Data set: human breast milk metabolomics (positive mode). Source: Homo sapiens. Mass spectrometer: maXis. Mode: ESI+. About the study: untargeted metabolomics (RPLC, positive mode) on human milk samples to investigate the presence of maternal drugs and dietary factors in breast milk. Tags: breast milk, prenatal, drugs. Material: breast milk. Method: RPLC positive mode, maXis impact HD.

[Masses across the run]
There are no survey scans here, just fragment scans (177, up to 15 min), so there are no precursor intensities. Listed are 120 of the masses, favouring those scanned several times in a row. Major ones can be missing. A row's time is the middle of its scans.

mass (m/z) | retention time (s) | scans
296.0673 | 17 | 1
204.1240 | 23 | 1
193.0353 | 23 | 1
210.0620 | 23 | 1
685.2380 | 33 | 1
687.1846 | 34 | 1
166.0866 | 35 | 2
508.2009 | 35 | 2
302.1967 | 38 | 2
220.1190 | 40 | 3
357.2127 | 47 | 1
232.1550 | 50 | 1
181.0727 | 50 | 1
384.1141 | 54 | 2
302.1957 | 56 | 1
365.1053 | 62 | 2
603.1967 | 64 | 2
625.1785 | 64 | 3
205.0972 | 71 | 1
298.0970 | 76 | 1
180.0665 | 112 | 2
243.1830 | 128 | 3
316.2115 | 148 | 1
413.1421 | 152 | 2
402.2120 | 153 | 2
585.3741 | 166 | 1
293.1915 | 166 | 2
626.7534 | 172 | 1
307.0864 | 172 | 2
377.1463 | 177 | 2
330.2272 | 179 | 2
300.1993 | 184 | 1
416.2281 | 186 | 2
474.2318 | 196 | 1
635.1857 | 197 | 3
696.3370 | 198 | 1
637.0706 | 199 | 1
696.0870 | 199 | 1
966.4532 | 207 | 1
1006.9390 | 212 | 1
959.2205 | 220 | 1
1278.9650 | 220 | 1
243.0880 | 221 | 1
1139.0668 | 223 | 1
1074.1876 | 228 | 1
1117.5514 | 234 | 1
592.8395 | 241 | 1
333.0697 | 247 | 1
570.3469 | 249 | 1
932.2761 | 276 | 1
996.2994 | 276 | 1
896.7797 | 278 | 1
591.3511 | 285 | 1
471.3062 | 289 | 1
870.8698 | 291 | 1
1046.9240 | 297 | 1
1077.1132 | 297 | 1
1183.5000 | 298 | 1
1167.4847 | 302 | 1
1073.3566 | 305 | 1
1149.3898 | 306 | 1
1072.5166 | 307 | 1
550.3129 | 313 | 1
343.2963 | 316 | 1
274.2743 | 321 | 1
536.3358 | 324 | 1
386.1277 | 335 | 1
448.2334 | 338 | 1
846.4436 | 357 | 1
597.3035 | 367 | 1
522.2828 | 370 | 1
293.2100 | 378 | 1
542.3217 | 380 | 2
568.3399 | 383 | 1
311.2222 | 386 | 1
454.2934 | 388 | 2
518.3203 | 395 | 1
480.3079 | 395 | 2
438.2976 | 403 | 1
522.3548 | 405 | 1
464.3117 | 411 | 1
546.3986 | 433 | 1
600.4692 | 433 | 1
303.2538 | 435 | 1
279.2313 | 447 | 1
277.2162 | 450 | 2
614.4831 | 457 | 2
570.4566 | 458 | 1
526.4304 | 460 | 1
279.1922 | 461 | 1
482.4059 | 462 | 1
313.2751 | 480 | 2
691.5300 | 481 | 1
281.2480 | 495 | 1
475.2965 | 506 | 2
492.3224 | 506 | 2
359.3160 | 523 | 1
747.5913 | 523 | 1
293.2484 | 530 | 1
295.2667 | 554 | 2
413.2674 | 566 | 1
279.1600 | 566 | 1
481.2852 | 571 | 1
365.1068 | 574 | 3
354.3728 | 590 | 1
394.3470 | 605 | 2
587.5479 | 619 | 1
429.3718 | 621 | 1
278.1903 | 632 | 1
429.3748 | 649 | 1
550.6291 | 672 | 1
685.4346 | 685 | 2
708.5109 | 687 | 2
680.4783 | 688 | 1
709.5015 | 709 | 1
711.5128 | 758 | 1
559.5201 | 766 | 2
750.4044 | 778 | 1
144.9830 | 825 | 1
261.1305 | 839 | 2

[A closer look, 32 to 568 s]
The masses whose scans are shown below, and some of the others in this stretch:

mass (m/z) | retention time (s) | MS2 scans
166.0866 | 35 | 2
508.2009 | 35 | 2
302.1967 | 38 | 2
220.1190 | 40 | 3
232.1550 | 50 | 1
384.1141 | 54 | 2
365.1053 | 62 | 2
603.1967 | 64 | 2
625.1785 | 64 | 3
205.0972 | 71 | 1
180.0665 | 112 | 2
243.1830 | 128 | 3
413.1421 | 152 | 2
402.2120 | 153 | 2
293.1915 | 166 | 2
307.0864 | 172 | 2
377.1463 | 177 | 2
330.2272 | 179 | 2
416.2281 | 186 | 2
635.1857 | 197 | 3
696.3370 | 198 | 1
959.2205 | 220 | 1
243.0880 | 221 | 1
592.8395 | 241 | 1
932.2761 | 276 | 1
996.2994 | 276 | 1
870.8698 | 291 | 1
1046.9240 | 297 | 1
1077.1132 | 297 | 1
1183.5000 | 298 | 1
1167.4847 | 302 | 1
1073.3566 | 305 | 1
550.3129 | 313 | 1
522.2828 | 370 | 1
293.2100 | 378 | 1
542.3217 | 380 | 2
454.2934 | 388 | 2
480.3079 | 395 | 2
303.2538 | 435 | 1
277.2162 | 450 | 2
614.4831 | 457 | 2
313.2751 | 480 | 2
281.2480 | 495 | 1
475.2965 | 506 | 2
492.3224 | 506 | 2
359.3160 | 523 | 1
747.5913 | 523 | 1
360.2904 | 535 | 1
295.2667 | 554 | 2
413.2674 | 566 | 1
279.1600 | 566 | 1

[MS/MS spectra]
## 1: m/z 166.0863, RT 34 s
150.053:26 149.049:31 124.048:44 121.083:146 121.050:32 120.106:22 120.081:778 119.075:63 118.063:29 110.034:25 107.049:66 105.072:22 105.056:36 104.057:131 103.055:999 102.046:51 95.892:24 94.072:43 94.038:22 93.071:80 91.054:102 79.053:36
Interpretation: Level 3: C9H11NO2 | [M+H]+ | Phenylalanine or isomer | NC(Cc1ccccc1)C(=O)O.
Annotated peaks:
- m/z 79.053 C6H7+ (C3H5NO2 lost)
- m/z 91.054 C7H7+ (C2H5NO2 lost)
- m/z 93.071 C7H9+ (C2H3NO2 lost)
- m/z 103.055 C8H7+ (CH5NO2 lost)
- m/z 120.081 C8H10N+ (CH2O2 lost)

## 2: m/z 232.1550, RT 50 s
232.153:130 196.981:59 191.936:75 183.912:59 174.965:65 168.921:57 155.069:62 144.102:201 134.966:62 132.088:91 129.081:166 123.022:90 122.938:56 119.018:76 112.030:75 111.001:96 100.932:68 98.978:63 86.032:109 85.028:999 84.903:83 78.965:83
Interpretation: Ion formula C11H22NO4+; adduct and structure open. Confidence 0.98.
Annotated peaks:
- m/z 85.028 C4H5O2+ (C7H17NO2 lost)
- m/z 144.102 C7H14NO2+ (C4H8O2 lost)
- m/z 155.069 C8H11O3+
- m/z 232.153 C11H22NO4+ (precursor)

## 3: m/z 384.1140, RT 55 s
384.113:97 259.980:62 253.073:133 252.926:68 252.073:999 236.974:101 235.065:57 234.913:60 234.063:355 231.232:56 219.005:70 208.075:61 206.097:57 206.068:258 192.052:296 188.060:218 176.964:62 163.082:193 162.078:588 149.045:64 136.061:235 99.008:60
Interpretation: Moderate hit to S-N6-succinyladenosine, O=C(O)CC(Nc1ncnc2c1ncn2C1OC(CO)C(O)C1O)C(=O)O; C14H17N5O8 as [M+H]+. The formula is firmer than the structure.
Annotated peaks:
- m/z 162.078 C7H8N5+
- m/z 252.073 C9H10N5O4+ (C5H8O4 lost)
- m/z 384.113 C14H18N5O8+ (precursor)

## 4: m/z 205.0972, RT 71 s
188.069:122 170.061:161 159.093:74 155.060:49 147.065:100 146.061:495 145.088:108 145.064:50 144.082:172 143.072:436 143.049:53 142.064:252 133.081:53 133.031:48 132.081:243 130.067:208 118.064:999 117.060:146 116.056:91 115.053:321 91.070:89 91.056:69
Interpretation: C11H12N2O2, [M+H]+: Tryptophan or an isomer (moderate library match). NC(Cc1c[nH]c2ccccc12)C(=O)O.
Annotated peaks:
- m/z 91.056 C7H7+ (C4H6N2O2 lost)
- m/z 115.053 C9H7+ (C2H6N2O2 lost)
- m/z 118.064 C8H8N+ (C3H5NO2 lost)
- m/z 132.081 C9H10N+ (C2H3NO2 lost)
- m/z 144.082 C10H10N+ (CH3NO2 lost)
- m/z 146.061 C9H8NO+ (C2H5NO lost)
- m/z 159.093 C10H11N2+ (CH2O2 lost)
- m/z 170.061 C11H8NO+ (H2O + NH3 lost)
- m/z 188.069 C11H10NO2+ (NH3 lost)

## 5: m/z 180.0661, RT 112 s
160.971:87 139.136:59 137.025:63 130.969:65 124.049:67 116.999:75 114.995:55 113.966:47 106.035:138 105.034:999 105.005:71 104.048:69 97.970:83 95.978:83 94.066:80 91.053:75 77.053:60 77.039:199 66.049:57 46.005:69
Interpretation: Ion formula C9H10NO3+; adduct and structure open. Confidence 0.99.
Annotated peaks:
- m/z 77.039 C6H5+ (C3H5NO3 lost)
- m/z 91.053 C7H7+ (C2H3NO3 lost)
- m/z 94.066 C6H8N+ (C3H2O3 lost)
- m/z 105.034 C7H5O+ (C2H5NO2 lost)
- m/z 137.025 C7H5O3+ (C2H5N lost)

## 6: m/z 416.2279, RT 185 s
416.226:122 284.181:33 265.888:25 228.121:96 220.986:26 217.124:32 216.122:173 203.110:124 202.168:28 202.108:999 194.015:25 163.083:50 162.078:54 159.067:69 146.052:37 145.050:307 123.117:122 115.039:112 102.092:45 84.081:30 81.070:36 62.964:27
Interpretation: Likely formula C20H33NO8 ([M+H]+, ion C20H34NO8+). Confidence 0.91.
Annotated peaks:
- m/z 102.092 C5H12NO+
- m/z 115.039 C5H7O3+
- m/z 123.117 C9H15+
- m/z 145.050 C6H9O4+
- m/z 159.067 C7H11O4+
- m/z 162.078 C6H12NO4+
- m/z 202.108 C9H16NO4+
- m/z 216.122 C10H18NO4+
- m/z 228.121 C11H18NO4+ (C9H16O4 lost)
- m/z 416.226 C20H34NO8+ (precursor)
Candidates for C20H33NO8 [M+H]+, with the chance of each:
- COC(=O)CCC(=O)OC1CC(C)(C)N(CCOC(=O)CCC(=O)O)C(C)(C)C1 (in silico) 0.21
- other 0.79

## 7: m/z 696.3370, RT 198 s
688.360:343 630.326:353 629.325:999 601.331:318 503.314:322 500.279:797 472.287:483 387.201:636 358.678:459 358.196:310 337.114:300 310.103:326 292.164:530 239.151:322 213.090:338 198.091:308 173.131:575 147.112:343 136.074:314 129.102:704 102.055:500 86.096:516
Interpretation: Small ions: 147.112 C6H15N2O2+, 102.055 C4H8NO2+, 86.096 C5H12N+. Commonly read as 86.096 (leucine or isoleucine immonium), though other structures fit.

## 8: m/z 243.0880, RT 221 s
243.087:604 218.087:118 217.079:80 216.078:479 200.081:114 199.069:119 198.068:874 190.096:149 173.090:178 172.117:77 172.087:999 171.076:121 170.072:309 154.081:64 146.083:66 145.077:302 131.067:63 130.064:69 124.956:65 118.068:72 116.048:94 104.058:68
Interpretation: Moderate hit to lumichrome, Cc1cc2nc3nc(O)nc(O)c3nc2cc1C; C12H10N4O2 as [M+H]+. The formula is firmer than the structure.
Annotated peaks:
- m/z 130.064 C9H8N+ (C3H3N3O2 lost)
- m/z 145.077 C9H9N2+ (C3H2N2O2 lost)
- m/z 170.072 C10H8N3+ (C2H3NO2 lost)
- m/z 172.087 C10H10N3+ (C2HNO2 lost)
- m/z 198.068 C11H8N3O+ (CH3NO lost)
- m/z 200.081 C11H10N3O+ (HNCO lost)
- m/z 216.078 C11H10N3O2+ (HCN lost)
- m/z 243.087 C12H11N4O2+ (precursor)

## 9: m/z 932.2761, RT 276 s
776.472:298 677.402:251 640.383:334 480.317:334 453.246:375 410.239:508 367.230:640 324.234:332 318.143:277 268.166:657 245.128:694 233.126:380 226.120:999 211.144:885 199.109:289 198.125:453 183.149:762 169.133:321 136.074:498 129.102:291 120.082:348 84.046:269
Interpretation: Small ions: 120.082 C8H10N+, 84.046 C4H6NO+. Commonly read as 120.082 (phenylalanine immonium), 84.046 (glutamate or glutamine fragment), though other structures fit.

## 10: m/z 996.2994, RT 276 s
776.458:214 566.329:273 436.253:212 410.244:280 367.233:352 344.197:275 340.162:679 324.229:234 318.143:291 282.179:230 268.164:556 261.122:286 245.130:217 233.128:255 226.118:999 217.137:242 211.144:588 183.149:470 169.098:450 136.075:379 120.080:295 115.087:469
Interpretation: Small ions: 115.087 C5H11N2O+.

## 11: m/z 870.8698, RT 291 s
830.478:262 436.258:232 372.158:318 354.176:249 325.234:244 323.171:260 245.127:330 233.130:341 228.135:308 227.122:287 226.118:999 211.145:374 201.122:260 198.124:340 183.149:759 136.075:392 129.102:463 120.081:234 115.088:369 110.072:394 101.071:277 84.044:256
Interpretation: Small ions: 115.088 C5H11N2O+, 101.071 C4H9N2O+.

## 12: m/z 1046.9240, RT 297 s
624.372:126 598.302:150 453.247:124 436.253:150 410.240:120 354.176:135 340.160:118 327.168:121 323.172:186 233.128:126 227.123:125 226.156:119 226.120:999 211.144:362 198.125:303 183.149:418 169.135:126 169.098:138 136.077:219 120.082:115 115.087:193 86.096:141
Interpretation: Small ions: 120.082 C8H10N+, 115.087 C5H11N2O+, 86.096 C5H12N+.

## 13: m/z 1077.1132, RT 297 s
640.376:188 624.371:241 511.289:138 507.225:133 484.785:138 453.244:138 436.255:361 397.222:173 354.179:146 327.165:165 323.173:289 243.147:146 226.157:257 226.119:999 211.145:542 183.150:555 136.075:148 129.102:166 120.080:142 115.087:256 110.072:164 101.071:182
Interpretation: Small ions: 115.087 C5H11N2O+, 101.071 C4H9N2O+.

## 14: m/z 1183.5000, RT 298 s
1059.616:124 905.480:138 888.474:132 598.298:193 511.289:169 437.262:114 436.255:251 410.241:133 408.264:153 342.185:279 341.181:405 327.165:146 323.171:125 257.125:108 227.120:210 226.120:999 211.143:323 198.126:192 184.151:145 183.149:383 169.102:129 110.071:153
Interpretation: Small ions: 169.102 C13H13+.

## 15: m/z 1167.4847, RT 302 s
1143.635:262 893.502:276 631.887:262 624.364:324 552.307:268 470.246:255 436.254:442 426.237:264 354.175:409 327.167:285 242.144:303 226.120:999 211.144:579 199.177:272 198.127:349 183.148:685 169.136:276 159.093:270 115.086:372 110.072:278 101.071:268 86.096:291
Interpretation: Small ions: 115.086 C5H11N2O+, 101.071 C4H9N2O+, 86.096 C5H12N+. Commonly read as 86.096 (leucine or isoleucine immonium), though other structures fit.

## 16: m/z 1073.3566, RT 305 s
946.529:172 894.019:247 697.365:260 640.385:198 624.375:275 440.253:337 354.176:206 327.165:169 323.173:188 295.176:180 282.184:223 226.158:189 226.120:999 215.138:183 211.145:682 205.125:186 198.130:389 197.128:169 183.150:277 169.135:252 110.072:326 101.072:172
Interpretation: Small ions: 101.072 C4H9N2O+.

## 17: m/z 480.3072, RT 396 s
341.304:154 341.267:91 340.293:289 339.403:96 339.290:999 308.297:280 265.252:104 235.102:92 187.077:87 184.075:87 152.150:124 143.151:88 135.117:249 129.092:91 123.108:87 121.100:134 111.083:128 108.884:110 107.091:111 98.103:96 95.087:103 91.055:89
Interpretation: Best ion formula, uncertain: C23H47NO7P+. Confidence 0.70.
Annotated peaks:
- m/z 91.055 C7H7+
- m/z 95.087 C7H11+
- m/z 129.092 C7H13O2+
- m/z 135.117 C10H15+
- m/z 187.077 C12H11O2+
- m/z 265.252 C18H33O+
- m/z 308.297 C20H38NO+ (C3H9O6P lost)
- m/z 339.290 C21H39O3+ (C2H8NO4P lost)
- m/z 341.267 C20H37O4+ (C3H10NO3P lost)
- m/z 341.304 C21H41O3+ (C2H6NO4P lost)

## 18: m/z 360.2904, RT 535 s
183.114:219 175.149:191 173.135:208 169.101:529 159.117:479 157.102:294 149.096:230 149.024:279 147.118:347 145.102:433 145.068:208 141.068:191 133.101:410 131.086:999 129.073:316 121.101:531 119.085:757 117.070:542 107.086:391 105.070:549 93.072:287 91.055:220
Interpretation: Best ion formula, uncertain: C20H42NO2S+. This spectrum alone may not be enough to confirm it. Confidence 0.60.
Annotated peaks:
- m/z 91.055 C7H7+
- m/z 105.070 C8H9+
- m/z 107.086 C8H11+
- m/z 117.070 C9H9+
- m/z 119.085 C9H11+
- m/z 121.101 C9H13+
- m/z 129.073 C7H13S+
- m/z 131.086 C10H11+
- m/z 133.101 C10H13+
- m/z 145.068 C7H13OS+
- m/z 145.102 C11H13+
- m/z 147.118 C11H15+
- m/z 149.096 C10H13O+
- m/z 159.117 C12H15+
- m/z 173.135 C10H21S+ (C10H21NO2 lost)
- m/z 175.149 C13H19+

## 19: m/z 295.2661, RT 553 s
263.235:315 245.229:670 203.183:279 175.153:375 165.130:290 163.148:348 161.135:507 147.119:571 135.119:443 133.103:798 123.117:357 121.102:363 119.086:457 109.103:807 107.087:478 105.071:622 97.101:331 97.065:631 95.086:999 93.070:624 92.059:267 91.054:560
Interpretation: Likely formula C19H34O2 ([M+H]+, ion C19H35O2+). This scan alone may not settle the call. Confidence 0.75.
Annotated peaks:
- m/z 91.054 C7H7+
- m/z 93.070 C7H9+
- m/z 95.086 C7H11+
- m/z 97.065 C6H9O+ (C13H26O lost)
- m/z 97.101 C7H13+ (C12H22O2 lost)
- m/z 105.071 C8H9+
- m/z 107.087 C8H11+ (C11H24O2 lost)
- m/z 109.103 C8H13+ (C11H22O2 lost)
- m/z 119.086 C9H11+
- m/z 121.102 C9H13+ (C10H22O2 lost)
- m/z 123.117 C9H15+ (C10H20O2 lost)
- m/z 133.103 C10H13+
- m/z 135.119 C10H15+ (C9H20O2 lost)
- m/z 147.119 C11H15+
- m/z 163.148 C12H19+ (C7H16O2 lost)
- m/z 245.229 C18H29+
- m/z 263.235 C18H31O+ (CH4O lost)

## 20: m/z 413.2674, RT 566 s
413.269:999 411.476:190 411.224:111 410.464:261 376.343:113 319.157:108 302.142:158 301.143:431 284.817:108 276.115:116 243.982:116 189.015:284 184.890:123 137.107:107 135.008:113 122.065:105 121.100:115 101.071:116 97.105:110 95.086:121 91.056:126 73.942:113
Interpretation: Best ion formula, uncertain: C24H38NaO4+.

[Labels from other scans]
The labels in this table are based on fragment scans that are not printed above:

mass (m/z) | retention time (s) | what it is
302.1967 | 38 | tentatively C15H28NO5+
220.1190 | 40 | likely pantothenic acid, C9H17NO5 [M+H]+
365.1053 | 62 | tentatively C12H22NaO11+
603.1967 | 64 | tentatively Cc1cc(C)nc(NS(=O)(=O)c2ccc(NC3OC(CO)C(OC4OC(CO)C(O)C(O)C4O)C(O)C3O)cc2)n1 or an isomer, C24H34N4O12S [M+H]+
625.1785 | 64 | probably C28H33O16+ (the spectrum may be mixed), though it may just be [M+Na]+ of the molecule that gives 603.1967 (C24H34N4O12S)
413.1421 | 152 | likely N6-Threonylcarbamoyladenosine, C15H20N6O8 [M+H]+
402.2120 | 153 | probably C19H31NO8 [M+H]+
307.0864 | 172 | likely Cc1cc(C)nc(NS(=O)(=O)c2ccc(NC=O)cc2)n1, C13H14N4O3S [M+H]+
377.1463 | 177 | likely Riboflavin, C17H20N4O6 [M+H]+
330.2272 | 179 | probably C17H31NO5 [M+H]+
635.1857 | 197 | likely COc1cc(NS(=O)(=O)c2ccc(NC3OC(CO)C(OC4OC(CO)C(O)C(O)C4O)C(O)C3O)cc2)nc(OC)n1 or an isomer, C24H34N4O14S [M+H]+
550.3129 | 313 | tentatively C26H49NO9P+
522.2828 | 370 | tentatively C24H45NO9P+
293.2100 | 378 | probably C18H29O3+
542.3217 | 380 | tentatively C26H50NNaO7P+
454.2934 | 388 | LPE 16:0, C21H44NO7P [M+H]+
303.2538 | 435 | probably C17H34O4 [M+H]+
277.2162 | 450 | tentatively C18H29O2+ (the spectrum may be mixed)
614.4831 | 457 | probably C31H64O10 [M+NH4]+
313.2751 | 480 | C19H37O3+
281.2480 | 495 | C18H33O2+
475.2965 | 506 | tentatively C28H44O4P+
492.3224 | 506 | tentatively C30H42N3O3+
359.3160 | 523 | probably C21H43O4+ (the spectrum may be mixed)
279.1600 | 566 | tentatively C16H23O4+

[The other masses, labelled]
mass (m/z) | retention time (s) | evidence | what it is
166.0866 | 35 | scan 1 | tentatively Phenylalanine or an isomer, C9H11NO2 [M+H]+
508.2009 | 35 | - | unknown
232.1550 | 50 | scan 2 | C11H22NO4+
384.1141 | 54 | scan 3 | tentatively S-N6-succinyladenosine or an isomer, C14H17N5O8 [M+H]+
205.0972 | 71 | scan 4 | tentatively Tryptophan or an isomer, C11H12N2O2 [M+H]+
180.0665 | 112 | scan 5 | C9H10NO3+
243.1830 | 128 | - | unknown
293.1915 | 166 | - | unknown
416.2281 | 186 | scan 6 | probably C20H33NO8 [M+H]+
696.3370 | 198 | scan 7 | unknown
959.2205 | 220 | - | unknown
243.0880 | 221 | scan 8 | tentatively lumichrome or an isomer, C12H10N4O2 [M+H]+
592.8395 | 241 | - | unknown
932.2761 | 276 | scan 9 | unknown
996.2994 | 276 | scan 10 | unknown
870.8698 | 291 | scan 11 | unknown
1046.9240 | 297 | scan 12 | unknown
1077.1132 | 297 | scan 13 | unknown
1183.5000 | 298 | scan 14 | unknown
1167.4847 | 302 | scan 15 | unknown
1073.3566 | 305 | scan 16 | unknown
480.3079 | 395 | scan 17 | tentatively C23H47NO7P+
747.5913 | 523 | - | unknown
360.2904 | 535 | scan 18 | tentatively C20H42NO2S+
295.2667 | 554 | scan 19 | probably C19H34O2 [M+H]+
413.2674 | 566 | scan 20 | tentatively C24H38NaO4+